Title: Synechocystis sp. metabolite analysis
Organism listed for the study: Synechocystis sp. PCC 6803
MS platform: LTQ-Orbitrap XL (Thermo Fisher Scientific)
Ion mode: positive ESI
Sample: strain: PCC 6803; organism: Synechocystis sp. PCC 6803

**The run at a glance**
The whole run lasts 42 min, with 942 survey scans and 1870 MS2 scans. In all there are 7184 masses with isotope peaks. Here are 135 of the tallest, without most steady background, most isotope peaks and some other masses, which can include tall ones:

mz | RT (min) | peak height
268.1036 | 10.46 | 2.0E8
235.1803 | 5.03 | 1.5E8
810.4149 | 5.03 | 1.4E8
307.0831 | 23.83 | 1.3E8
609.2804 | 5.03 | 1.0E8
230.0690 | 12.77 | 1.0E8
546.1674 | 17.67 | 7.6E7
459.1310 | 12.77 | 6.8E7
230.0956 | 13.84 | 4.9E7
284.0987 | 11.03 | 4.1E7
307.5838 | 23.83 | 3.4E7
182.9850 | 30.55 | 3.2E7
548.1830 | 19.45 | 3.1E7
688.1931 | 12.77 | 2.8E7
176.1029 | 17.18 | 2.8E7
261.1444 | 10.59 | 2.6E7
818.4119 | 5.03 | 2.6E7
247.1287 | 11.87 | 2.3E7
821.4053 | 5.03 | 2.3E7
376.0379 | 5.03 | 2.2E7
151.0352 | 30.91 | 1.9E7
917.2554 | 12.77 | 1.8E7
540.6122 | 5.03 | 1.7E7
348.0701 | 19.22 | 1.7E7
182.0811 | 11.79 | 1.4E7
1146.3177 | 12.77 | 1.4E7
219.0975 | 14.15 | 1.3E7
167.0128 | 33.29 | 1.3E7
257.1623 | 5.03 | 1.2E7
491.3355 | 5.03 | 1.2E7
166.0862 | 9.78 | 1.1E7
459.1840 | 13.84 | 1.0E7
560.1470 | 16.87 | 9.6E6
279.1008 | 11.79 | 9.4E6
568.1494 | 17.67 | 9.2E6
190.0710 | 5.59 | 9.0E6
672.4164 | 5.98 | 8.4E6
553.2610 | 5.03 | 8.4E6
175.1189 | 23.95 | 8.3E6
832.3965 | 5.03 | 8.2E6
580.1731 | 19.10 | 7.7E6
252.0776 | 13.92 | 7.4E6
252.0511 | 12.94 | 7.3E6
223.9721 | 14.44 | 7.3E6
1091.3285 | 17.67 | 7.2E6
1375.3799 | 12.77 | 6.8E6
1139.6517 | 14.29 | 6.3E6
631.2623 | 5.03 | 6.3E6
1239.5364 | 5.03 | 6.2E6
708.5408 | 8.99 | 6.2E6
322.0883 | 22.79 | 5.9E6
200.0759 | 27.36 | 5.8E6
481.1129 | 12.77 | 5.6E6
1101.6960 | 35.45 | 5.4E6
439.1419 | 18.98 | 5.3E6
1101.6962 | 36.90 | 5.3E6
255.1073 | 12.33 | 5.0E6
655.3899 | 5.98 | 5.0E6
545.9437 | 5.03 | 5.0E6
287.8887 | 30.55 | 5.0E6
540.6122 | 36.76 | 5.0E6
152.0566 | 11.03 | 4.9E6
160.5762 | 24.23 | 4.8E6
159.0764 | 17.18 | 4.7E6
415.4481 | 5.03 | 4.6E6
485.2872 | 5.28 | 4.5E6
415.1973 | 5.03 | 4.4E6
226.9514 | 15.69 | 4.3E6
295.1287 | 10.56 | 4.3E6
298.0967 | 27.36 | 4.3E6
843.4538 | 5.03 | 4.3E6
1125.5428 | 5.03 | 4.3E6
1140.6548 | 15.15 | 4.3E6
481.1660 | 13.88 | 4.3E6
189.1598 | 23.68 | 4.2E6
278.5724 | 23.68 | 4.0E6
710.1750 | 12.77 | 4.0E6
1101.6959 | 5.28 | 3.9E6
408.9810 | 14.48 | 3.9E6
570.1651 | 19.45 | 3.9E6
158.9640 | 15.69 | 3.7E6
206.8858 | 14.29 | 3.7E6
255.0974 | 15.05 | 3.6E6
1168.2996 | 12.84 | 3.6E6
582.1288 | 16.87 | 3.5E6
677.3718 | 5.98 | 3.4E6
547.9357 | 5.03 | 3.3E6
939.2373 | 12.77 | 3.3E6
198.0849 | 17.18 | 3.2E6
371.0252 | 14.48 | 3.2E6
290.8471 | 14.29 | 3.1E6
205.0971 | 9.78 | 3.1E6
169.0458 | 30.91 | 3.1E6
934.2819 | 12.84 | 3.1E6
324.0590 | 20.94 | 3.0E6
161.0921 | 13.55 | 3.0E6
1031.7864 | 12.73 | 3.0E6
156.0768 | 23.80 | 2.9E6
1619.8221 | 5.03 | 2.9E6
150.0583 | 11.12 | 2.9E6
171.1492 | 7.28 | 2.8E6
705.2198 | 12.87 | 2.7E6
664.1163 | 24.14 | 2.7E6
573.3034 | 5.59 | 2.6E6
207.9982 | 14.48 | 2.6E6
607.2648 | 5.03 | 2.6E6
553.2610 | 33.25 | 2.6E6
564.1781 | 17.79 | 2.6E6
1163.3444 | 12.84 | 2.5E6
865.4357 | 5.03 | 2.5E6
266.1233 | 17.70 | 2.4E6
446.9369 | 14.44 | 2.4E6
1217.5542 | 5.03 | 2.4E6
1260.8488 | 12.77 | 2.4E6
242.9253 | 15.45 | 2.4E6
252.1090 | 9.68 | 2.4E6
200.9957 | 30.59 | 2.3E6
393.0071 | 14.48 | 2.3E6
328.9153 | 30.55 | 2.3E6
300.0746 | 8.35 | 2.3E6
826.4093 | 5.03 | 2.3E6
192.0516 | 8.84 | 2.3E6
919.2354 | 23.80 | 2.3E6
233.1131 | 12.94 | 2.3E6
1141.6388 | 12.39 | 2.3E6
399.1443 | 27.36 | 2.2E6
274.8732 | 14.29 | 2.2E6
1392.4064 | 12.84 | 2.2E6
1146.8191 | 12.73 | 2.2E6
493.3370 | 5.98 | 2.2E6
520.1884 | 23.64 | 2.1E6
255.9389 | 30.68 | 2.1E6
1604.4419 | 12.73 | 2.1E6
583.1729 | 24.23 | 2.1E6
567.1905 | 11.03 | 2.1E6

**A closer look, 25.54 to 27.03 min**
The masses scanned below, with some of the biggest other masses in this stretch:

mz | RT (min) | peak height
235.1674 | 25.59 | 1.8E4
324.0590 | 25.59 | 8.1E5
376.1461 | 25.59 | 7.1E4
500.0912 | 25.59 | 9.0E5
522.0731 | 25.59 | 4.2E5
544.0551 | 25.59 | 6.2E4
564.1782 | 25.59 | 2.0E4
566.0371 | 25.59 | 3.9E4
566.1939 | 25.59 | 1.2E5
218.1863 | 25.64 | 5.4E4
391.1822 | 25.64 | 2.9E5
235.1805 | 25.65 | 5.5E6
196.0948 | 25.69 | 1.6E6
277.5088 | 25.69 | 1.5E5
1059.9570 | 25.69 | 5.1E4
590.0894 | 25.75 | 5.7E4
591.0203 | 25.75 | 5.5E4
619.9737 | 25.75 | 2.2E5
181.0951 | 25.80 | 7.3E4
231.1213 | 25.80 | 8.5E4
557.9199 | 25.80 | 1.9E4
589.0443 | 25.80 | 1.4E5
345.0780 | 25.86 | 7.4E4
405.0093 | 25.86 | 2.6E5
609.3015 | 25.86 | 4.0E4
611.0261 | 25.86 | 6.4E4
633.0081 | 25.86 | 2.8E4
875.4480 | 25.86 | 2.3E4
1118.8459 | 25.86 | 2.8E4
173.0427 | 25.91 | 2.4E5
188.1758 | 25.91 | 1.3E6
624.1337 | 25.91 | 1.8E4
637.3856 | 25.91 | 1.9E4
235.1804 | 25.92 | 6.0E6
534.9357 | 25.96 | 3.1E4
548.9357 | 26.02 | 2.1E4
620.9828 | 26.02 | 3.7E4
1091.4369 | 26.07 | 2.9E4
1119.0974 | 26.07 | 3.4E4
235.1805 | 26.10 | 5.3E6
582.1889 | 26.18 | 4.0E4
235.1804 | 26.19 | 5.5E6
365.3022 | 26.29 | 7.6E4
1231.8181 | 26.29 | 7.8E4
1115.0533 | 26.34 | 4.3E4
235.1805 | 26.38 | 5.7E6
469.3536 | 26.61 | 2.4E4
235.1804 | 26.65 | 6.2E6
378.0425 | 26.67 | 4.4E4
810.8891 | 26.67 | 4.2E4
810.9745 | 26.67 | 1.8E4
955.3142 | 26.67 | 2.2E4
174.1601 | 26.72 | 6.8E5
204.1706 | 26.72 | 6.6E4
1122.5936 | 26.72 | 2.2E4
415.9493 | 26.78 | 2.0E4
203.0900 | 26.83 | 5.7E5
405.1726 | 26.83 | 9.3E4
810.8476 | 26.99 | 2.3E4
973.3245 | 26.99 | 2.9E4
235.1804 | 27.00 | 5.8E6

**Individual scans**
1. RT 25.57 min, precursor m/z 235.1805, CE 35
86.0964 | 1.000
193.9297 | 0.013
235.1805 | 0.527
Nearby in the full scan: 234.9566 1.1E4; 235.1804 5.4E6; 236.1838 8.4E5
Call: Ion C14H23N2O+, likely [M+H]+ of C14H22N2O; structure open. Estimated probability 0.92.
Peak assignments: 235.1805: C14H23N2O+ (precursor); 86.0964: C5H12N+ (C9H11NO lost)

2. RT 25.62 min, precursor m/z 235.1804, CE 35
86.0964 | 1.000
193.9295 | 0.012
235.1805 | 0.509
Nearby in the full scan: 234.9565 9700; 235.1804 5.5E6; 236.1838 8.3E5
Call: Ion C14H23N2O+, likely [M+H]+ of C14H22N2O; structure open. Estimated probability 0.92.
Peak assignments: 235.1805: C14H23N2O+ (precursor); 86.0964: C5H12N+ (C9H11NO lost)

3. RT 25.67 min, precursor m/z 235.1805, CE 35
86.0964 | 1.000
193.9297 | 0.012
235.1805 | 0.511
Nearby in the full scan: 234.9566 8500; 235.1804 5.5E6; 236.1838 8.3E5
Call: Ion C14H23N2O+, likely [M+H]+ of C14H22N2O; structure open. Estimated probability 0.91.
Peak assignments: 235.1805: C14H23N2O+ (precursor); 86.0964: C5H12N+ (C9H11NO lost)

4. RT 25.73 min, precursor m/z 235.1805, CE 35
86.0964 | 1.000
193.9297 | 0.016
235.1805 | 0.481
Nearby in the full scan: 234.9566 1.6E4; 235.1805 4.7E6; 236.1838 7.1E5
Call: Ion C14H23N2O+, likely [M+H]+ of C14H22N2O; structure open. Estimated probability 0.92.
Peak assignments: 235.1805: C14H23N2O+ (precursor); 86.0964: C5H12N+ (C9H11NO lost)

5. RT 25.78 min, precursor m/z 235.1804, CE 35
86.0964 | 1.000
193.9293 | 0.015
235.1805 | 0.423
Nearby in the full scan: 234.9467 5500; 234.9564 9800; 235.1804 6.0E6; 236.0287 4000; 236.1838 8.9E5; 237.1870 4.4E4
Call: Ion C14H23N2O+, likely [M+H]+ of C14H22N2O; structure open. Estimated probability 0.92.
Peak assignments: 235.1805: C14H23N2O+ (precursor); 86.0964: C5H12N+ (C9H11NO lost)

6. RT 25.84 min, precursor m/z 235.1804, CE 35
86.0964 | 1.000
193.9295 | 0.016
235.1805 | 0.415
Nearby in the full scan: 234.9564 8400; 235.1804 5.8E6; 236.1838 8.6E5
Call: Ion C14H23N2O+, likely [M+H]+ of C14H22N2O; structure open. Estimated probability 0.92.
Peak assignments: 235.1805: C14H23N2O+ (precursor); 86.0964: C5H12N+ (C9H11NO lost)

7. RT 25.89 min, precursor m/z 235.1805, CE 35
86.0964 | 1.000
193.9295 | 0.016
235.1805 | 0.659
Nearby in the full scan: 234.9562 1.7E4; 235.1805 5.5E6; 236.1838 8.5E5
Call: Ion C14H23N2O+, likely [M+H]+ of C14H22N2O; structure open. Estimated probability 0.92.
Peak assignments: 235.1805: C14H23N2O+ (precursor); 86.0964: C5H12N+ (C9H11NO lost)

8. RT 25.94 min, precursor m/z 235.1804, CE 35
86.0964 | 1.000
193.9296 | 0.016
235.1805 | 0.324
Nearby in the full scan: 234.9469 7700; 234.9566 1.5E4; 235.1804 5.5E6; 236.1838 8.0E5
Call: Ion C14H23N2O+, likely [M+H]+ of C14H22N2O; structure open. Estimated probability 0.92.
Peak assignments: 235.1805: C14H23N2O+ (precursor); 86.0964: C5H12N+ (C9H11NO lost)

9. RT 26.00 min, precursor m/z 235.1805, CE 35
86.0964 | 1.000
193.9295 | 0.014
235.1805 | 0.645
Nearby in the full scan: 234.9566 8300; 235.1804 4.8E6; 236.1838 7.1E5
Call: Ion C14H23N2O+, likely [M+H]+ of C14H22N2O; structure open. Estimated probability 0.92.
Peak assignments: 235.1805: C14H23N2O+ (precursor); 86.0964: C5H12N+ (C9H11NO lost)

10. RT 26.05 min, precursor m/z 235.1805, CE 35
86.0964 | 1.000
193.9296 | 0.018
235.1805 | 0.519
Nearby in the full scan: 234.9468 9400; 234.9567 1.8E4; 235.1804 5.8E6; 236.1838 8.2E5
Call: Ion C14H23N2O+, likely [M+H]+ of C14H22N2O; structure open. Estimated probability 0.92.
Peak assignments: 235.1805: C14H23N2O+ (precursor); 86.0964: C5H12N+ (C9H11NO lost)

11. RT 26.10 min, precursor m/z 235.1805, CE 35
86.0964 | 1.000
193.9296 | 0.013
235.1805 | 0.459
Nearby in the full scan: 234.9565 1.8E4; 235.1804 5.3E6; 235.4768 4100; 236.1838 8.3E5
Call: Ion C14H23N2O+, likely [M+H]+ of C14H22N2O; structure open. Estimated probability 0.93.
Peak assignments: 235.1805: C14H23N2O+ (precursor); 86.0964: C5H12N+ (C9H11NO lost)

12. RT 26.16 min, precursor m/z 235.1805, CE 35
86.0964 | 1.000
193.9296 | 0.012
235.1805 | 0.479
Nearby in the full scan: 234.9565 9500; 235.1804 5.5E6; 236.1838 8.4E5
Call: Ion C14H23N2O+, likely [M+H]+ of C14H22N2O; structure open. Estimated probability 0.92.
Peak assignments: 235.1805: C14H23N2O+ (precursor); 86.0964: C5H12N+ (C9H11NO lost)

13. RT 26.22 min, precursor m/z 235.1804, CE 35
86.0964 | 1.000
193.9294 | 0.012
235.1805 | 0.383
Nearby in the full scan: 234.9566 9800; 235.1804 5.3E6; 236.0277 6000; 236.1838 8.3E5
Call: Ion C14H23N2O+, likely [M+H]+ of C14H22N2O; structure open. Estimated probability 0.92.
Peak assignments: 235.1805: C14H23N2O+ (precursor); 86.0964: C5H12N+ (C9H11NO lost)

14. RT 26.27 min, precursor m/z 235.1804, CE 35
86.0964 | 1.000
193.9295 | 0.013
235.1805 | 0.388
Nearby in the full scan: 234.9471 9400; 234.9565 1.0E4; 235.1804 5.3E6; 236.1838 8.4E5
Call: Ion C14H23N2O+, likely [M+H]+ of C14H22N2O; structure open. Estimated probability 0.93.
Peak assignments: 235.1805: C14H23N2O+ (precursor); 86.0964: C5H12N+ (C9H11NO lost)

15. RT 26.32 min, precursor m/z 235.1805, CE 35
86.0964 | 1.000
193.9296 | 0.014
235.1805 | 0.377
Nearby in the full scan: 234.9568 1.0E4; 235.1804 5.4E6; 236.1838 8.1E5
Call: Ion C14H23N2O+, likely [M+H]+ of C14H22N2O; structure open. Estimated probability 0.92.
Peak assignments: 235.1805: C14H23N2O+ (precursor); 86.0964: C5H12N+ (C9H11NO lost)

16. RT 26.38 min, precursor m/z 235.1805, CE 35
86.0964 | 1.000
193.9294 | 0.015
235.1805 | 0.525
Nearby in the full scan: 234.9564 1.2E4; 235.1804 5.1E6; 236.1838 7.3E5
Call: Ion C14H23N2O+, likely [M+H]+ of C14H22N2O; structure open. Estimated probability 0.92.
Peak assignments: 235.1805: C14H23N2O+ (precursor); 86.0964: C5H12N+ (C9H11NO lost)

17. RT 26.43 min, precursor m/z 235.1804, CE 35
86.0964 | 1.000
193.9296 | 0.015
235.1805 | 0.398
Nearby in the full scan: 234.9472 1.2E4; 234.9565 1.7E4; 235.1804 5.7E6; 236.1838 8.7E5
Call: Ion C14H23N2O+, likely [M+H]+ of C14H22N2O; structure open. Estimated probability 0.92.
Peak assignments: 235.1805: C14H23N2O+ (precursor); 86.0964: C5H12N+ (C9H11NO lost)

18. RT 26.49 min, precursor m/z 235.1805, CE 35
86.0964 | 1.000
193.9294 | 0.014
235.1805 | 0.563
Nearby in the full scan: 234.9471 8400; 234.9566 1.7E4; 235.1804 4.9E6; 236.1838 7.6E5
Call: Ion C14H23N2O+, likely [M+H]+ of C14H22N2O; structure open. Estimated probability 0.92.
Peak assignments: 235.1805: C14H23N2O+ (precursor); 86.0964: C5H12N+ (C9H11NO lost)

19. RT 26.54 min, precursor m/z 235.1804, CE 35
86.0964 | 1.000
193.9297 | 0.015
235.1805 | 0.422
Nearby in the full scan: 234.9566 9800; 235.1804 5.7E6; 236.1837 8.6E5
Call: Ion C14H23N2O+, likely [M+H]+ of C14H22N2O; structure open. Estimated probability 0.92.
Peak assignments: 235.1805: C14H23N2O+ (precursor); 86.0964: C5H12N+ (C9H11NO lost)

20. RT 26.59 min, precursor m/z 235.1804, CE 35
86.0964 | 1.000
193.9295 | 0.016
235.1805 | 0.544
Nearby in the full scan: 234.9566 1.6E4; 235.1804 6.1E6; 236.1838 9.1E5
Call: Ion C14H23N2O+, likely [M+H]+ of C14H22N2O; structure open. Estimated probability 0.92.
Peak assignments: 235.1805: C14H23N2O+ (precursor); 86.0964: C5H12N+ (C9H11NO lost)

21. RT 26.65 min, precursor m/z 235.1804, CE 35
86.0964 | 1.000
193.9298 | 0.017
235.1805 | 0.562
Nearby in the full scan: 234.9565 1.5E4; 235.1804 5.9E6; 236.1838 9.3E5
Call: Ion C14H23N2O+, likely [M+H]+ of C14H22N2O; structure open. Estimated probability 0.92.
Peak assignments: 235.1805: C14H23N2O+ (precursor); 86.0964: C5H12N+ (C9H11NO lost)

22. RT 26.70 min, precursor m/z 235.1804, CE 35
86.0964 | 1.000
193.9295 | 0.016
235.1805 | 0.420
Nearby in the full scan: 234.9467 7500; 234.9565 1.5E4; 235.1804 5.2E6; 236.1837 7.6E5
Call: Ion C14H23N2O+, likely [M+H]+ of C14H22N2O; structure open. Estimated probability 0.92.
Peak assignments: 235.1805: C14H23N2O+ (precursor); 86.0964: C5H12N+ (C9H11NO lost)

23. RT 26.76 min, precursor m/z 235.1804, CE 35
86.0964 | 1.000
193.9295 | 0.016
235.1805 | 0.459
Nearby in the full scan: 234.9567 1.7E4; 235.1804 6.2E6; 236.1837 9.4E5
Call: Ion C14H23N2O+, likely [M+H]+ of C14H22N2O; structure open. Estimated probability 0.92.
Peak assignments: 235.1805: C14H23N2O+ (precursor); 86.0964: C5H12N+ (C9H11NO lost)

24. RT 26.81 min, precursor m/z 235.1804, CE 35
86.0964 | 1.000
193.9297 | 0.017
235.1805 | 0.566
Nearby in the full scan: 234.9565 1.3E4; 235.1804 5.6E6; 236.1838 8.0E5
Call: Ion C14H23N2O+, likely [M+H]+ of C14H22N2O; structure open. Estimated probability 0.92.
Peak assignments: 235.1805: C14H23N2O+ (precursor); 86.0964: C5H12N+ (C9H11NO lost)

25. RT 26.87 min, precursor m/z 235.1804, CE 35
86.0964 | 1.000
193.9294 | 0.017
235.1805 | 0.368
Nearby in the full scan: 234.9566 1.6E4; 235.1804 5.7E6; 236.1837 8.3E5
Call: Ion C14H23N2O+, likely [M+H]+ of C14H22N2O; structure open. Estimated probability 0.92.
Peak assignments: 235.1805: C14H23N2O+ (precursor); 86.0964: C5H12N+ (C9H11NO lost)

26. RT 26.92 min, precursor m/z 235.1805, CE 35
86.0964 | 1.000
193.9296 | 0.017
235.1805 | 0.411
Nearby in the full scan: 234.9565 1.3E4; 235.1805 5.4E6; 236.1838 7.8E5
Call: Ion C14H23N2O+, likely [M+H]+ of C14H22N2O; structure open. Estimated probability 0.92.
Peak assignments: 235.1805: C14H23N2O+ (precursor); 86.0964: C5H12N+ (C9H11NO lost)

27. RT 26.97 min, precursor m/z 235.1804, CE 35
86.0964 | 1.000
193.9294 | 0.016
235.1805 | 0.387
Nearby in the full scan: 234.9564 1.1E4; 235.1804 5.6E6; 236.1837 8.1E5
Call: Ion C14H23N2O+, likely [M+H]+ of C14H22N2O; structure open. Estimated probability 0.92.
Peak assignments: 235.1805: C14H23N2O+ (precursor); 86.0964: C5H12N+ (C9H11NO lost)

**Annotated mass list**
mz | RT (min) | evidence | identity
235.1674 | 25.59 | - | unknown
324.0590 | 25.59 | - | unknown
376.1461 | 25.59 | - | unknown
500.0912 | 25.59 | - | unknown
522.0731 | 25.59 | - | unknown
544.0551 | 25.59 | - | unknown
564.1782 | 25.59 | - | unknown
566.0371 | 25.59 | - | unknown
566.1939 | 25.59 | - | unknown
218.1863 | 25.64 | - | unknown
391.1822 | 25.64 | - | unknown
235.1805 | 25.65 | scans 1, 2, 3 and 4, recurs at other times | probably C14H22N2O [M+H]+ (perhaps background, or a peak's tail)
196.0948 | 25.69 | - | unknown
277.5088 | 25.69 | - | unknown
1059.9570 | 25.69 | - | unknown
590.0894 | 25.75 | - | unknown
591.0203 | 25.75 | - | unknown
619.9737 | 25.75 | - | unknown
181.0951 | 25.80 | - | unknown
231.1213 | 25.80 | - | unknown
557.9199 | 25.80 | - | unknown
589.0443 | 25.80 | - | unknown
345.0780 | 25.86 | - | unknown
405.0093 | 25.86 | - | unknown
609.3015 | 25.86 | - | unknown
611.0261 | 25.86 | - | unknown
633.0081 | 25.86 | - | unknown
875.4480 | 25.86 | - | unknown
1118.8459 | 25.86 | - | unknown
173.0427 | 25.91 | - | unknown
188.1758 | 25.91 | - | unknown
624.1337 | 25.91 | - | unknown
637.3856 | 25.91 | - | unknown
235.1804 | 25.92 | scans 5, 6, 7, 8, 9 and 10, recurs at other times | probably C14H22N2O [M+H]+ (perhaps background, or a peak's tail)
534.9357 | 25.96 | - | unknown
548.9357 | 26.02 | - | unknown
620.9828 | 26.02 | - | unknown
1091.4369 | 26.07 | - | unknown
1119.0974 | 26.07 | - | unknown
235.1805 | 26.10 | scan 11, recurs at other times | probably C14H22N2O [M+H]+ (perhaps background, or a peak's tail)
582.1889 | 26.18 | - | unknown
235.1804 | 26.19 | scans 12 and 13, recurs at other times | probably C14H22N2O [M+H]+ (perhaps background, or a peak's tail)
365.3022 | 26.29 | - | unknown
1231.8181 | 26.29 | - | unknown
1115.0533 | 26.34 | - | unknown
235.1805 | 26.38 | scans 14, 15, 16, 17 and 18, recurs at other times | probably C14H22N2O [M+H]+ (perhaps background, or a peak's tail)
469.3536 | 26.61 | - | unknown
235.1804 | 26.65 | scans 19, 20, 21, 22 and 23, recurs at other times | probably C14H22N2O [M+H]+ (perhaps background, or a peak's tail)
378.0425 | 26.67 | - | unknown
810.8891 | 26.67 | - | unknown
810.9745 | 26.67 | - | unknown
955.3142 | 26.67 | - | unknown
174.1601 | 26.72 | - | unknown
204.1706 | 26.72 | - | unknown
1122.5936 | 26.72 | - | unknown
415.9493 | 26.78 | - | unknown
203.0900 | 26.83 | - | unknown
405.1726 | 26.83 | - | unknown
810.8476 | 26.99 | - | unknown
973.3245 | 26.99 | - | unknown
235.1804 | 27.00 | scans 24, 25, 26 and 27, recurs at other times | probably C14H22N2O [M+H]+ (perhaps background, or a peak's tail)